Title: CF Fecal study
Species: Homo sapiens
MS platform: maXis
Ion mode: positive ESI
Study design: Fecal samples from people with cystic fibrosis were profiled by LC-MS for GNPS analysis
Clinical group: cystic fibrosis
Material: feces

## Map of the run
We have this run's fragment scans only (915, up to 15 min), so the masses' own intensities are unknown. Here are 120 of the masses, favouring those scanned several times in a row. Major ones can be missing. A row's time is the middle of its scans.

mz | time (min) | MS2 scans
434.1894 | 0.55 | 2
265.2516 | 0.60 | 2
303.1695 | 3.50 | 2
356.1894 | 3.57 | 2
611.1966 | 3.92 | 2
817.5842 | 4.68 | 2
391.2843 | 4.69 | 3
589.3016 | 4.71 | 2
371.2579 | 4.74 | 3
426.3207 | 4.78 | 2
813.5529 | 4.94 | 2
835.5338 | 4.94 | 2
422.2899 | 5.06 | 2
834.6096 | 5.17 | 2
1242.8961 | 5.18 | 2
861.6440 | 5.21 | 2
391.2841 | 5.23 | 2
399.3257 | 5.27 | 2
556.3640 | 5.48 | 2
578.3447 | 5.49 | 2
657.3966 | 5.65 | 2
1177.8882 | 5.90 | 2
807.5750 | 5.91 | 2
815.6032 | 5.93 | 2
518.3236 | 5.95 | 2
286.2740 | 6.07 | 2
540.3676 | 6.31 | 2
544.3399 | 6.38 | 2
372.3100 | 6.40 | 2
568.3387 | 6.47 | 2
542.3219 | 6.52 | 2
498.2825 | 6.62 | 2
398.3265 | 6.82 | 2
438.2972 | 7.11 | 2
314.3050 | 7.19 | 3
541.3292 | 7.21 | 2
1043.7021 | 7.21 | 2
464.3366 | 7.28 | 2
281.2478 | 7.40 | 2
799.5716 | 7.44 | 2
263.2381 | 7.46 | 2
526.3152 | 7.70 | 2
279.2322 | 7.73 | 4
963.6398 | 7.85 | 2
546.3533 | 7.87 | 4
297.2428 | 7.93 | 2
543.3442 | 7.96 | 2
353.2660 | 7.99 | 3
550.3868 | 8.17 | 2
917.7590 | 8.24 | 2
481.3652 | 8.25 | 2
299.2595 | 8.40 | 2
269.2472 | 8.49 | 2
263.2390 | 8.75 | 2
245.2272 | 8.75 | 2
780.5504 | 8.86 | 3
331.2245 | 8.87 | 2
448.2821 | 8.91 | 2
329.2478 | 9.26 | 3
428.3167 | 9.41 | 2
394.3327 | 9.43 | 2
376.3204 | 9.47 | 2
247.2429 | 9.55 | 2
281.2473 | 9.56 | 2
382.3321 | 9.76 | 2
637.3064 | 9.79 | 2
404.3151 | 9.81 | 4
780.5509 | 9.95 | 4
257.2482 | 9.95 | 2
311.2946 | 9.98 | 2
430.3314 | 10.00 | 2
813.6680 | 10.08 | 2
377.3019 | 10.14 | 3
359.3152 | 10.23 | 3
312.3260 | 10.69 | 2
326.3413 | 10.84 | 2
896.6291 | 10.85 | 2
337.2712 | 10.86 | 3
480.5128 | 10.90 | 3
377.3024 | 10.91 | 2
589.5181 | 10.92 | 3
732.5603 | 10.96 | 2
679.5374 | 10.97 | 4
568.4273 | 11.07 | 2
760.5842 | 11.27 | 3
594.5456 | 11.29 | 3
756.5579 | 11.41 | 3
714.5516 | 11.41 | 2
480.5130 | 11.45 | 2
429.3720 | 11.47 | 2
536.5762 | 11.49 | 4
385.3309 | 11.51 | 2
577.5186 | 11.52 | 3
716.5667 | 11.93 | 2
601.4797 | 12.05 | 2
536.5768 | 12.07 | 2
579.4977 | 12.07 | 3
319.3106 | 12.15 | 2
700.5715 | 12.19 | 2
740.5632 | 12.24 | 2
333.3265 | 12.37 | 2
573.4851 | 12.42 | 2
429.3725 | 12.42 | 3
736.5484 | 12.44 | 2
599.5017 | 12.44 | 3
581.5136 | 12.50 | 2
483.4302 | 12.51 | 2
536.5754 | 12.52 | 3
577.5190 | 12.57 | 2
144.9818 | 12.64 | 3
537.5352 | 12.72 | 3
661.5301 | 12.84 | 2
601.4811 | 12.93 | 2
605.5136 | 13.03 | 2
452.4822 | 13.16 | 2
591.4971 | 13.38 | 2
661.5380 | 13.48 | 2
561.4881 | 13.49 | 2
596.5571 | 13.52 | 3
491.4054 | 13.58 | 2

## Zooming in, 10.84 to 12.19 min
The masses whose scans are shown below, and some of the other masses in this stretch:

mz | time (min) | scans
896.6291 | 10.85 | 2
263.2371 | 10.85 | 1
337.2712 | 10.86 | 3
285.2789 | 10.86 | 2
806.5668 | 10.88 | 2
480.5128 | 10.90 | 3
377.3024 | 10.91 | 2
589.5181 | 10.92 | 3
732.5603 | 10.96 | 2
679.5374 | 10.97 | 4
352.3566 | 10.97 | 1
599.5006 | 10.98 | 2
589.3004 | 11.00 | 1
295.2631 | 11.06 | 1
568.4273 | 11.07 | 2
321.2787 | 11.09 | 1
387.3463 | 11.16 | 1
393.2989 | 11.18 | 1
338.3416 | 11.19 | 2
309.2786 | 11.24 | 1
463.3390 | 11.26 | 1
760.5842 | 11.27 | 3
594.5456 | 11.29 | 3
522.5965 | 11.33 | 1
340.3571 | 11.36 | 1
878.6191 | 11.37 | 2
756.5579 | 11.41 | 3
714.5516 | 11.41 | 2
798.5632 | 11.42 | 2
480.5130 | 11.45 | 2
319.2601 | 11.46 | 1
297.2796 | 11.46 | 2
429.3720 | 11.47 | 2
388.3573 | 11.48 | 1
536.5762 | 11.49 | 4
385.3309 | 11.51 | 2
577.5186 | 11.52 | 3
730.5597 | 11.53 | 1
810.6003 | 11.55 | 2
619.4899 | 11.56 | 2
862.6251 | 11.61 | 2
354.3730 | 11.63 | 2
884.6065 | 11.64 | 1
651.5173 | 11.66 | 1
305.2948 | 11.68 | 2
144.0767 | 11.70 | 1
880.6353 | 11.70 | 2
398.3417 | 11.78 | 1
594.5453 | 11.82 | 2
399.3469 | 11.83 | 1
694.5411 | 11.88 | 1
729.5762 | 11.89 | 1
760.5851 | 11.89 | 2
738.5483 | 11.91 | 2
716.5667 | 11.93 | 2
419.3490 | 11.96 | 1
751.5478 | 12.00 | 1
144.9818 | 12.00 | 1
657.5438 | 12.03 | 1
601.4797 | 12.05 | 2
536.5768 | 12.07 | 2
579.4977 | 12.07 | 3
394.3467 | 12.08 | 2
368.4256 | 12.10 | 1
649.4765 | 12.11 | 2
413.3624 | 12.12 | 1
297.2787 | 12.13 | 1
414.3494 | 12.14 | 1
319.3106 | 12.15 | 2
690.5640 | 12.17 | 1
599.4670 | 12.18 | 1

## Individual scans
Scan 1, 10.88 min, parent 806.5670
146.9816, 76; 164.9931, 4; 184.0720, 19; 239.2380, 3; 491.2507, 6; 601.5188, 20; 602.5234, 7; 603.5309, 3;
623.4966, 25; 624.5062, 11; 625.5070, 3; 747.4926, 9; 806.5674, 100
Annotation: Ion formula probably C44H82NNaO8P+.
Peak formulas, by exact mass:
  146.9816 = C2H5NaO4P+
  239.2380 = C16H31O+
  491.2507 = C25H41NaO6P+
  624.5062 = C35H72NNaO4P+ loss of C9H10O4
  747.4926 = C41H73NaO8P+ loss of C3H9N
  806.5674 = C44H82NNaO8P+ precursor

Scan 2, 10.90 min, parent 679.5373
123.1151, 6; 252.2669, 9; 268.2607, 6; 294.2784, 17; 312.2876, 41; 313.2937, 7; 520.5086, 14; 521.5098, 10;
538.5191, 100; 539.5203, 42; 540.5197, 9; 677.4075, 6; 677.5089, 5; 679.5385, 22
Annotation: Tentatively the lipid PE-Cer 34:0;O3 (C36H75N2O7P, [M+H]+).
Peak formulas, by exact mass:
  252.2669 = C17H34N+
  294.2784 = C19H36NO+
  312.2876 = C19H38NO2+
  520.5086 = C34H66NO2+
  538.5191 = C34H68NO3+ loss of C2H8NO4P
  679.5385 = C36H76N2O7P+ precursor

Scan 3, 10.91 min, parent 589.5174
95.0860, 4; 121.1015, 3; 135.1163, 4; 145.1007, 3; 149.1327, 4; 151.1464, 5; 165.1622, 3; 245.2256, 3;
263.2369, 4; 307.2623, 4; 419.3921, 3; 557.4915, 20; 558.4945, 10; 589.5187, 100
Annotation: The ion is C38H69O4+.
Peak formulas, by exact mass:
  95.0860 = C7H11+
  121.1015 = C9H13+
  135.1163 = C10H15+
  145.1007 = C11H13+
  149.1327 = C11H17+
  245.2256 = C18H29+
  263.2369 = C18H31O+
  307.2623 = C20H35O2+
  557.4915 = C37H65O3+ loss of CH4O
  589.5187 = C38H69O4+ precursor

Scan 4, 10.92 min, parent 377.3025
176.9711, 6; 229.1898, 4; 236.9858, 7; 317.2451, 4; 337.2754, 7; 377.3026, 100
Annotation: The ion is C22H42NaO3+. This ion alone may not settle the call.

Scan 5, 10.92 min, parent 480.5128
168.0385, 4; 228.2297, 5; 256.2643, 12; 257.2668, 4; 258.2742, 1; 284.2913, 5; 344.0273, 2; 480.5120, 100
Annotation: The ion is C32H66NO+. A better scan would help confirm this.

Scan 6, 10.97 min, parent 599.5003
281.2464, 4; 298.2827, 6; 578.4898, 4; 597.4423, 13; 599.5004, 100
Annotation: Ion formula probably C37H68NaO4+. This ion alone may not settle the call.

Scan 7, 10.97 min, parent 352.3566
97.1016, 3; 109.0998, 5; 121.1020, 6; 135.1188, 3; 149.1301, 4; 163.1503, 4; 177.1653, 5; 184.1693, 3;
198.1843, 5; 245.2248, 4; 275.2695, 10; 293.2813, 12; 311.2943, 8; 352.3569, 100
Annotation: Losses from the precursor: C3H9N to 293.2813. By mass alone: 97.1016 C7H13+. Formula: undetermined. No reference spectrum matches.

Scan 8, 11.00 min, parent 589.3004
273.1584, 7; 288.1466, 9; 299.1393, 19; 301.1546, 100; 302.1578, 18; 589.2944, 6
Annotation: Ion C33H41N4O6+, likely [M+H]+ of C33H40N4O6; structure open.
Ranked candidates for C33H40N4O6 [M+H]+:
  CCC1=C(C)C(=Cc2[nH]c(Cc3[nH]c(C=C4NC(=O)C(CC)=C4C)c(C)c3CCC(=O)O)c(CCC(=O)O)c2C)NC1=O: 0.25
  CCC1=C(C)C(=Cc2[nH]c(Cc3[nH]c(C=C4NC(=O)C(C)=C4CC)c(C)c3CCC(=O)O)c(CCC(=O)O)c2C)NC1=O: 0.20
  CCC1=C(C)C(=O)N=C1Cc1[nH]c(Cc2[nH]c(CC3=NC(=O)C(C)=C3CC)c(C)c2CCC(=O)O)c(CCC(=O)O)c1C: 0.06
  CCC1=C(C)C(=O)NC1=Cc1[nH]c(Cc2[nH]c(CC3=NC(=O)C(C)=C3CC)c(CCC(=O)O)c2C)c(C)c1CCC(=O)O: 0.04
  other: 0.45
Peak formulas, by exact mass:
  273.1584 = C16H21N2O2+
  299.1393 = C17H19N2O3+
  301.1546 = C17H21N2O3+
  589.2944 = C33H41N4O6+ precursor

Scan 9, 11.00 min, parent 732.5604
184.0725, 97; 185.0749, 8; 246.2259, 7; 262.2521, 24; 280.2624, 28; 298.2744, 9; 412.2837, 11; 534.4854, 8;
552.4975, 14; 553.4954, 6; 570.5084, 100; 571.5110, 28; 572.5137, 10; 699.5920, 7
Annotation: Losses from the precursor: C6H10O5 to 570.5084, C6H12O6 to 552.4975. Formula: undetermined. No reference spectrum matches.

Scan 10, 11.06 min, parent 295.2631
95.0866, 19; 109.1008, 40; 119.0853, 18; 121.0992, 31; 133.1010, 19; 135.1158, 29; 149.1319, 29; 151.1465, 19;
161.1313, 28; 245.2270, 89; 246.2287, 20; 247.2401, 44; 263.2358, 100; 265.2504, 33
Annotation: Ion C19H35O2+, likely [M+H]+ of C19H34O2; structure open.
Peak formulas, by exact mass:
  109.1008 = C8H13+ loss of C11H22O2
  119.0853 = C9H11+
  133.1010 = C10H13+
  135.1158 = C10H15+ loss of C9H20O2
  149.1319 = C11H17+ loss of C8H18O2
  161.1313 = C12H17+
  245.2270 = C18H29+
  263.2358 = C18H31O+ loss of CH4O

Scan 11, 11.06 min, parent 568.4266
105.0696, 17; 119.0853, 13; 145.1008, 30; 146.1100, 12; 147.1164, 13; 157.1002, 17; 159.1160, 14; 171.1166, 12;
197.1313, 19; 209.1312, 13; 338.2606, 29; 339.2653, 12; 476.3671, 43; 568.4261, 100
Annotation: By mass alone: 171.1166 C13H15+, 159.1160 C12H15+, 157.1002 C12H13+, 147.1164 C11H15+, 145.1008 C11H13+, 119.0853 C9H11+, 105.0696 C8H9+. Formula: undetermined. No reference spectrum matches.

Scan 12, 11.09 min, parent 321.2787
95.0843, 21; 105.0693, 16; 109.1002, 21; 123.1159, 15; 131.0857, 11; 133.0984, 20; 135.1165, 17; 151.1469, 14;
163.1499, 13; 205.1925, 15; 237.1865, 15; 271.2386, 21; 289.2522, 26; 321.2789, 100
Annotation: Ion formula probably C21H37O2+. A better scan would help confirm this.

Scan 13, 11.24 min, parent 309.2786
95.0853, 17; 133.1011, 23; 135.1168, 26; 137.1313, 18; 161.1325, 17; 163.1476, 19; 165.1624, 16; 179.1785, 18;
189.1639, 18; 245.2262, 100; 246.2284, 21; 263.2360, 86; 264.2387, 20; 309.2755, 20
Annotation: Ion C20H37O2+, likely [M+H]+ of C20H36O2; structure open.
Peak formulas, by exact mass:
  95.0853 = C7H11+
  133.1011 = C10H13+
  135.1168 = C10H15+ loss of C10H22O2
  137.1313 = C10H17+ loss of C10H20O2
  161.1325 = C12H17+
  163.1476 = C12H19+ loss of C8H18O2
  179.1785 = C13H23+ loss of C7H14O2
  245.2262 = C18H29+
  263.2360 = C18H31O+ loss of C2H6O
  309.2755 = C20H37O2+ precursor

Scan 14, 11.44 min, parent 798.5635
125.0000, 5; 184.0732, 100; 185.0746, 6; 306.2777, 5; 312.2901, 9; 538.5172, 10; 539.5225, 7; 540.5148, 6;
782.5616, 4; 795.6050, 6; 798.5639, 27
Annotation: Ion C44H81NO9P+, likely [M+H]+ of C44H80NO9P; structure open. Class: Glycerophospholipids.
Peak formulas, by exact mass:
  125.0000 = C2H6O4P+
  184.0732 = C5H15NO4P+
  306.2777 = C20H36NO+
  312.2901 = C19H38NO2+
  538.5172 = C34H68NO3+
  540.5148 = C37H66NO+
  798.5639 = C44H81NO9P+ precursor

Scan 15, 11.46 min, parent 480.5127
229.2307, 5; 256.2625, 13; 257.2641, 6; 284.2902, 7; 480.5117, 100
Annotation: Ion C32H66NO+, likely [M+H]+ of C32H65NO; structure open.

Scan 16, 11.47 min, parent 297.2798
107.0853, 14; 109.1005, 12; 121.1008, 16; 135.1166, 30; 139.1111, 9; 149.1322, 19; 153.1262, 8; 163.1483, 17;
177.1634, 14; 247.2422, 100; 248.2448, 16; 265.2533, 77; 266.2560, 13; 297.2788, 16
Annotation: Ion C19H37O2+, likely [M+H]+ of C19H36O2; structure open.
Peak formulas, by exact mass:
  107.0853 = C8H11+
  109.1005 = C8H13+ loss of C11H24O2
  121.1008 = C9H13+
  135.1166 = C10H15+
  139.1111 = C9H15O+ loss of C10H22O
  149.1322 = C11H17+
  163.1483 = C12H19+
  247.2422 = C18H31+
  265.2533 = C18H33O+ loss of CH4O
  297.2788 = C19H37O2+ precursor

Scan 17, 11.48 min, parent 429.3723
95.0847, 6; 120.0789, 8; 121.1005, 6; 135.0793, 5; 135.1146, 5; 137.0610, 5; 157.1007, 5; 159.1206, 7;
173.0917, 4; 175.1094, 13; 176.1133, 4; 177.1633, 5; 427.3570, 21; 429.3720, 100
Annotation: By mass alone: 173.0917 C7H13N2O3+, 157.1007 C12H13+, 121.1005 C9H13+, 95.0847 C7H11+. Formula: undetermined. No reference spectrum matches.

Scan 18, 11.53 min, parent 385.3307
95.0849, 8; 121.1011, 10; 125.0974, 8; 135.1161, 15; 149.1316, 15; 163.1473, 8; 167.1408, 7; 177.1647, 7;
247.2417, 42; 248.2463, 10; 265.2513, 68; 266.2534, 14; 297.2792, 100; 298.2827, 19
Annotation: Ion C23H45O4+, likely [M+H]+ of C23H44O4; structure open. Class: Fatty Acyls.
Ranked candidates for C23H44O4 [M+H]+:
  CCCCCCCCCC(CCCCCCCC(=O)OC)OC(=O)CCC (in silico): 0.15
  CCCCCCCCC(CCCCCCCCC(=O)OC)OC(=O)CCC (in silico): 0.03
  other: 0.82
Peak formulas, by exact mass:
  95.0849 = C7H11+
  121.1011 = C9H13+
  135.1161 = C10H15+
  149.1316 = C11H17+
  163.1473 = C12H19+
  265.2513 = C18H33O+ loss of C5H12O3
  297.2792 = C19H37O2+ loss of C4H8O2

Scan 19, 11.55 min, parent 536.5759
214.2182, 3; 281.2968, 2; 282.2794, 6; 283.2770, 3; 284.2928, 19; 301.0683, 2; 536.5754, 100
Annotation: [M+H]+ of C36H73NO; a weak lead is N-octadecyloctadecanamide, CCCCCCCCCCCCCCCCCCNC(=O)CCCCCCCCCCCCCCCCC or something close to it. A better scan would help confirm this.
Peak formulas, by exact mass:
  282.2794 = C18H36NO+
  284.2928 = C18H38NO+
  536.5754 = C36H74NO+ precursor

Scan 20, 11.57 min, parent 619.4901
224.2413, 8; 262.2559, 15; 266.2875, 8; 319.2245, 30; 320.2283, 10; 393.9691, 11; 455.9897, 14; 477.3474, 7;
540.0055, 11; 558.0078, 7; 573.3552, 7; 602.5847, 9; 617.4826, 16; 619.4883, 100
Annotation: Ion formula probably C33H67N2O8+. A better scan would help confirm this.

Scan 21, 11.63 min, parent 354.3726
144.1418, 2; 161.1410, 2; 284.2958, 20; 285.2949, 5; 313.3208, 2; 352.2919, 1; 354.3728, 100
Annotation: [M+H]+ of C23H47NO; probably amylamine-C18:0, CCCCCCCCCCCCCCCCCC(=O)NCCCCC or a near isomer. A better scan would help confirm this.
Ranked candidates for C23H47NO [M+H]+:
  amylamine-C18:0, CCCCCCCCCCCCCCCCCC(=O)NCCCCC: 0.31
  N-(3-methylbutyl)octadecanamide, CCCCCCCCCCCCCCCCCC(=O)NCCC(C)C: 0.07
  N-pentan-3-yloctadecanamide, CCCCCCCCCCCCCCCCCC(=O)NC(CC)CC: 0.03
  other: 0.59
Peak formulas, by exact mass:
  284.2958 = C18H38NO+ loss of C5H10
  354.3728 = C23H48NO+ precursor

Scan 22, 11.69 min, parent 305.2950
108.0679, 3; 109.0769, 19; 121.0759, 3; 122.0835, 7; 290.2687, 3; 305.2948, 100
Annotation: Ion formula probably C20H37N2+.
Ranked candidates for C20H36N2 [M+H]+:
  4-N-tetradecylbenzene-1,4-diamine, CCCCCCCCCCCCCCNc1ccc(N)cc1: 0.42
  other: 0.58
Peak formulas, by exact mass:
  108.0679 = C6H8N2+•
  109.0769 = C6H9N2+ loss of C14H28
  121.0759 = C7H9N2+ loss of C13H28
  122.0835 = C7H10N2+•
  305.2948 = C20H37N2+ precursor

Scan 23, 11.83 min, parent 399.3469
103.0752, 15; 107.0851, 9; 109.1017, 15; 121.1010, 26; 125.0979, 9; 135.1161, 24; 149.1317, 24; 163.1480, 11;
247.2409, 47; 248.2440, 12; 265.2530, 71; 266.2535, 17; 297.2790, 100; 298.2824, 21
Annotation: Ion C24H47O4+, likely [M+H]+ of C24H46O4; structure open. Class: Fatty Acyls.
Peak formulas, by exact mass:
  103.0752 = C5H11O2+
  107.0851 = C8H11+
  109.1017 = C8H13+
  121.1010 = C9H13+
  135.1161 = C10H15+
  149.1317 = C11H17+
  163.1480 = C12H19+
  265.2530 = C18H33O+ loss of C6H14O3
  297.2790 = C19H37O2+ loss of C5H10O2

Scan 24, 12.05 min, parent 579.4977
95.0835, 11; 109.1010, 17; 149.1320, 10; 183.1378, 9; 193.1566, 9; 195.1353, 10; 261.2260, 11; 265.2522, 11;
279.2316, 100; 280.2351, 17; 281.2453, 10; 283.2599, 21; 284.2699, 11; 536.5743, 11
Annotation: Ion formula probably C36H67O5+.
Peak formulas, by exact mass:
  109.1010 = C8H13+
  149.1320 = C11H17+
  183.1378 = C11H19O2+
  265.2522 = C18H33O+
  279.2316 = C18H31O2+

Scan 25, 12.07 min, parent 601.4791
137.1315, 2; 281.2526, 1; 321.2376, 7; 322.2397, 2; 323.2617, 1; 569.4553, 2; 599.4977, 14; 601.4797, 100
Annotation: Ion formula probably C36H66NaO5+. A better scan would help confirm this.

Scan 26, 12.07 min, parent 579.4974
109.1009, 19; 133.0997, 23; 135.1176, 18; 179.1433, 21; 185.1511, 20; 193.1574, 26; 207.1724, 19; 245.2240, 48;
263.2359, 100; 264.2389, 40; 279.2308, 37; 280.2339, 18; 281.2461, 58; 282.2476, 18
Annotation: Ion C36H67O5+, likely [M+H]+ of C36H66O5; structure open. A better scan would help confirm this.
Ranked candidates for C36H66O5 [M+H]+:
  CCCCCCC(O)CC=CCCCCCCCC(=O)OC(CC=CCCCCCCCC(=O)O)CCCCCC: 0.18
  CCCCCC=CCC(CCCCCCCCC(=O)O)OC(CC=CCCCCC)CCCCCCCCC(=O)O: 0.04
  10-[(Z)-10-hydroxyoctadec-12-enoyl]oxyoctadec-12-enoic acid, CCCCCC=CCC(O)CCCCCCCCC(=O)OC(CC=CCCCCC)CCCCCCCCC(=O)O: 0.04
  CCCCCCC(CC=CCCCCCCCC(=O)O)OC(CC=CCCCCCCCC(=O)O)CCCCCC: 0.03
  other: 0.71
Peak formulas, by exact mass:
  109.1009 = C8H13+
  179.1433 = C12H19O+
  193.1574 = C13H21O+
  263.2359 = C18H31O+
  279.2308 = C18H31O2+
  281.2461 = C18H33O2+

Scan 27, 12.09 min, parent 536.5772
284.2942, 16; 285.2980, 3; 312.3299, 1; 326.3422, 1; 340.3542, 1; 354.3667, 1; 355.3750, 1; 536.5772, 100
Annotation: [M+H]+ of C36H73NO; a weak lead is N-octadecyloctadecanamide, CCCCCCCCCCCCCCCCCCNC(=O)CCCCCCCCCCCCCCCCC or something close to it. A better scan would help confirm this.
Ranked candidates for C36H73NO [M+H]+:
  N-octadecyloctadecanamide, CCCCCCCCCCCCCCCCCCNC(=O)CCCCCCCCCCCCCCCCC: 0.31
  16-methyl-N-(16-methylheptadecyl)heptadecanamide, CC(C)CCCCCCCCCCCCCCCNC(=O)CCCCCCCCCCCCCCC(C)C: 0.05
  other: 0.64
Peak formulas, by exact mass:
  284.2942 = C18H38NO+
  326.3422 = C21H44NO+
  536.5772 = C36H74NO+ precursor

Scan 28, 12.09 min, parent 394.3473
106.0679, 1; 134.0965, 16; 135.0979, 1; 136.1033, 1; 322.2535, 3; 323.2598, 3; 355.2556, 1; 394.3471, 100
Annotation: Tentatively DODPA, CC(C)(C)CC(C)(C)c1ccc(Nc2ccc(C(C)(C)CC(C)(C)C)cc2)cc1 (C28H43N, [M+H]+). Class: Benzene and substituted derivatives.
Ranked candidates for C28H43N [M+H]+:
  DODPA, CC(C)(C)CC(C)(C)c1ccc(Nc2ccc(C(C)(C)CC(C)(C)C)cc2)cc1: 0.70
  CCCCCC(C)(C)c1ccc(Nc2ccc(C(C)(C)CCCCC)cc2)cc1: 0.12
  CCC(C)(C)C(C)(C)c1ccc(Nc2ccc(C(C)(C)C(C)(C)CC)cc2)cc1: 0.04
  other: 0.14
Peak formulas, by exact mass:
  134.0965 = C9H12N+
  322.2535 = C23H32N+ loss of C5H12
  323.2598 = C23H33N+•
  394.3471 = C28H44N+ precursor

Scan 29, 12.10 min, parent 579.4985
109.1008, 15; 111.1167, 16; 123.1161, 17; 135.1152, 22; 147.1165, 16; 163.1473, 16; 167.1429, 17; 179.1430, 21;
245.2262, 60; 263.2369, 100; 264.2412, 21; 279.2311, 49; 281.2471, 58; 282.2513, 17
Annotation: Ion formula probably C36H67O5+.
Peak formulas, by exact mass:
  109.1008 = C8H13+
  111.1167 = C8H15+
  123.1161 = C9H15+
  147.1165 = C11H15+
  163.1473 = C12H19+
  167.1429 = C11H19O+
  179.1430 = C12H19O+
  245.2262 = C18H29+
  263.2369 = C18H31O+
  279.2311 = C18H31O2+
  281.2471 = C18H33O2+

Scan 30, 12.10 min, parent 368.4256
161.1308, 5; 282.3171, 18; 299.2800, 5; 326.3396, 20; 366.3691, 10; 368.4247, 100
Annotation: Ion formula probably C25H54N+.

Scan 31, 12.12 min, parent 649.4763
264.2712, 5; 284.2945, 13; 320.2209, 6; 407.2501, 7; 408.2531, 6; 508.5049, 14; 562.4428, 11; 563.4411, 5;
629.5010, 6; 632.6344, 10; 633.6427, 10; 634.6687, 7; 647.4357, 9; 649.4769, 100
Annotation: The ion is C35H66N2NaO7+. A better scan would help confirm this.

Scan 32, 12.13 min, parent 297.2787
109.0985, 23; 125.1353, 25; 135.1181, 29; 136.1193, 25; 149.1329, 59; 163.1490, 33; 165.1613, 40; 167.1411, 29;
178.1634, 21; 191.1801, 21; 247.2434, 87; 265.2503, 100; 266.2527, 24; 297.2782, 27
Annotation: Ion formula probably C19H37O2+. A better scan would help confirm this.

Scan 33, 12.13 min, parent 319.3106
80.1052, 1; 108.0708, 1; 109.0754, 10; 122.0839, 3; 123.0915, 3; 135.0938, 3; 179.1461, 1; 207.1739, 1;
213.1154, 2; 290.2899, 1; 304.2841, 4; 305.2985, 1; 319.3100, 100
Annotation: The ion is C21H39N2+. A better scan would help confirm this.

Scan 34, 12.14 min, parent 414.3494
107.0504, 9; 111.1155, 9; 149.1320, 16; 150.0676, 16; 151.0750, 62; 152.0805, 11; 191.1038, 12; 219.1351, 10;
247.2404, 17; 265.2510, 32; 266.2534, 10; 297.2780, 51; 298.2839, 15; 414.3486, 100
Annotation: By mass alone: 149.1320 C11H17+. Ranked ion formulas (unconfirmed): C24H49NO2P+ 0.22. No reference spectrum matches.

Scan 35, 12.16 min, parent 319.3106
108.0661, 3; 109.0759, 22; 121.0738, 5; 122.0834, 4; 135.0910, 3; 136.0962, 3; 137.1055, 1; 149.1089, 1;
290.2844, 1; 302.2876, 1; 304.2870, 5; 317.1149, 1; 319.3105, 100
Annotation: The ion is C21H39N2+.
Peak formulas, by exact mass:
  109.0759 = C6H9N2+
  122.0834 = C7H10N2+•
  135.0910 = C8H11N2+ loss of C13H28
  290.2844 = C20H36N+ loss of CH3N
  304.2870 = C20H36N2+•
  319.3105 = C21H39N2+ precursor

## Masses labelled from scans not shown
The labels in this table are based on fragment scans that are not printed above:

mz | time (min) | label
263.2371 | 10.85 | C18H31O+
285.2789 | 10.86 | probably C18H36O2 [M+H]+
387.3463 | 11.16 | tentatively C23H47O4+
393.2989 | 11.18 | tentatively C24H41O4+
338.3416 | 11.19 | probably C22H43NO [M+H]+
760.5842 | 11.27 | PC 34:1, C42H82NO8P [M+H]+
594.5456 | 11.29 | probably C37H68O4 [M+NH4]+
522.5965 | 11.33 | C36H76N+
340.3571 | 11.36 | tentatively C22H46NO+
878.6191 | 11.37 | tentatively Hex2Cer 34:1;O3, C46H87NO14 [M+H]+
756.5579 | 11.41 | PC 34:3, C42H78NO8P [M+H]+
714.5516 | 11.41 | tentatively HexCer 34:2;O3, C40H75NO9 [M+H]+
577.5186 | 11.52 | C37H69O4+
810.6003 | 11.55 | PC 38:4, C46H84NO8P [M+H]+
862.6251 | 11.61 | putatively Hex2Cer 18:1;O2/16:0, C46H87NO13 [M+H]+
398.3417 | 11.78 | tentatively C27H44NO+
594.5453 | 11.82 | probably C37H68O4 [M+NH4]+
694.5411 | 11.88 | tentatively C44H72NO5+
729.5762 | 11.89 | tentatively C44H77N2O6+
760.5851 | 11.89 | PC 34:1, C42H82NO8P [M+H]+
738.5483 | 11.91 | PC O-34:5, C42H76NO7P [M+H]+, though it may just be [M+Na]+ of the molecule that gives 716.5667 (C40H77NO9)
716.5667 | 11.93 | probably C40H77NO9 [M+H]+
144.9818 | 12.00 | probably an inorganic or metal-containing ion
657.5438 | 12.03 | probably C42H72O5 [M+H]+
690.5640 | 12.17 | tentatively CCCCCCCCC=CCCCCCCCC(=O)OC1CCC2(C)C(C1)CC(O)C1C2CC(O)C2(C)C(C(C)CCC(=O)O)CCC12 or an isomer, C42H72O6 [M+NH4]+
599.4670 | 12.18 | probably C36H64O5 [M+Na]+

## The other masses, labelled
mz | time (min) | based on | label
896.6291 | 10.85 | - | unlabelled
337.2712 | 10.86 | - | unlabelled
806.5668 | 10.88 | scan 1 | tentatively C44H82NNaO8P+
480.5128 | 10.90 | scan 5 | probably C32H66NO+
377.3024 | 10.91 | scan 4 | probably C22H42NaO3+
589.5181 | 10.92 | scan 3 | C38H69O4+
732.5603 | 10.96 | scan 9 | unlabelled
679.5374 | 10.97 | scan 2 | tentatively PE-Cer 34:0;O3, C36H75N2O7P [M+H]+
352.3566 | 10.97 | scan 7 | unlabelled
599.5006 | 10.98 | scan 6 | tentatively C37H68NaO4+
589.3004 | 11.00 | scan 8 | probably C33H40N4O6 [M+H]+
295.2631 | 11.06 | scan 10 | probably C19H34O2 [M+H]+
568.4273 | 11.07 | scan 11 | unlabelled
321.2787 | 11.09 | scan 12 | tentatively C21H37O2+
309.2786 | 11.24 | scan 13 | probably C20H36O2 [M+H]+
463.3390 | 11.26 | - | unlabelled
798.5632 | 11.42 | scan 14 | probably C44H80NO9P [M+H]+
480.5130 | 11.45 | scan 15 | probably C32H65NO [M+H]+
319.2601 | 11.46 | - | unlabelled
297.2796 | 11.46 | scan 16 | probably C19H36O2 [M+H]+
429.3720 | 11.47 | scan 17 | unlabelled
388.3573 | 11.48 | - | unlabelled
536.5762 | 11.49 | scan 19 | tentatively N-octadecyloctadecanamide or an isomer, C36H73NO [M+H]+, usually a lab contaminant
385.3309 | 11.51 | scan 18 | probably C23H44O4 [M+H]+
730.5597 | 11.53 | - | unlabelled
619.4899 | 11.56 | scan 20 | tentatively C33H67N2O8+
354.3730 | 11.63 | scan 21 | likely amylamine-C18:0 or an isomer, C23H47NO [M+H]+
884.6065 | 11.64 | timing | probably [M+Na]+ of the molecule that gives 862.6251 (putatively Hex2Cer 18:1;O2/16:0)
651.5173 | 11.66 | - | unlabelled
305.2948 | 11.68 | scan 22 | tentatively C20H37N2+
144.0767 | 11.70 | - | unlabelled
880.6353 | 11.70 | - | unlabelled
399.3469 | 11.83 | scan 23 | probably C24H46O4 [M+H]+
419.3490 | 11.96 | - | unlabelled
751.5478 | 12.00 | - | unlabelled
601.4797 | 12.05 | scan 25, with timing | probably [M+Na]+ of the molecule that gives 579.4977 (C36H66O5)
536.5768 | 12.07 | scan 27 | tentatively N-octadecyloctadecanamide or an isomer, C36H73NO [M+H]+, usually a lab contaminant
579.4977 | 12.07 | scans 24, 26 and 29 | probably C36H66O5 [M+H]+
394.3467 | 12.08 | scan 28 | tentatively DODPA, C28H43N [M+H]+, usually a lab contaminant
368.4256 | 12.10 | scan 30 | tentatively C25H54N+
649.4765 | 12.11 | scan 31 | probably C35H66N2NaO7+
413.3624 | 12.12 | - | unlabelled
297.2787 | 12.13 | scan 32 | tentatively C19H37O2+
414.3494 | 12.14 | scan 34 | unlabelled
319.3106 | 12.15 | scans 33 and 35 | probably C21H39N2+

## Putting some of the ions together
- At 11.61 min, 2 masses probably come from one molecule, putatively Hex2Cer 18:1;O2/16:0 (C46H87NO13): 862.6251 [M+H]+ and 884.6065 [M+Na]+.
- At 12.07 min, 2 masses probably come from one molecule, C36H66O5: 579.4977 [M+H]+ and 601.4797 [M+Na]+.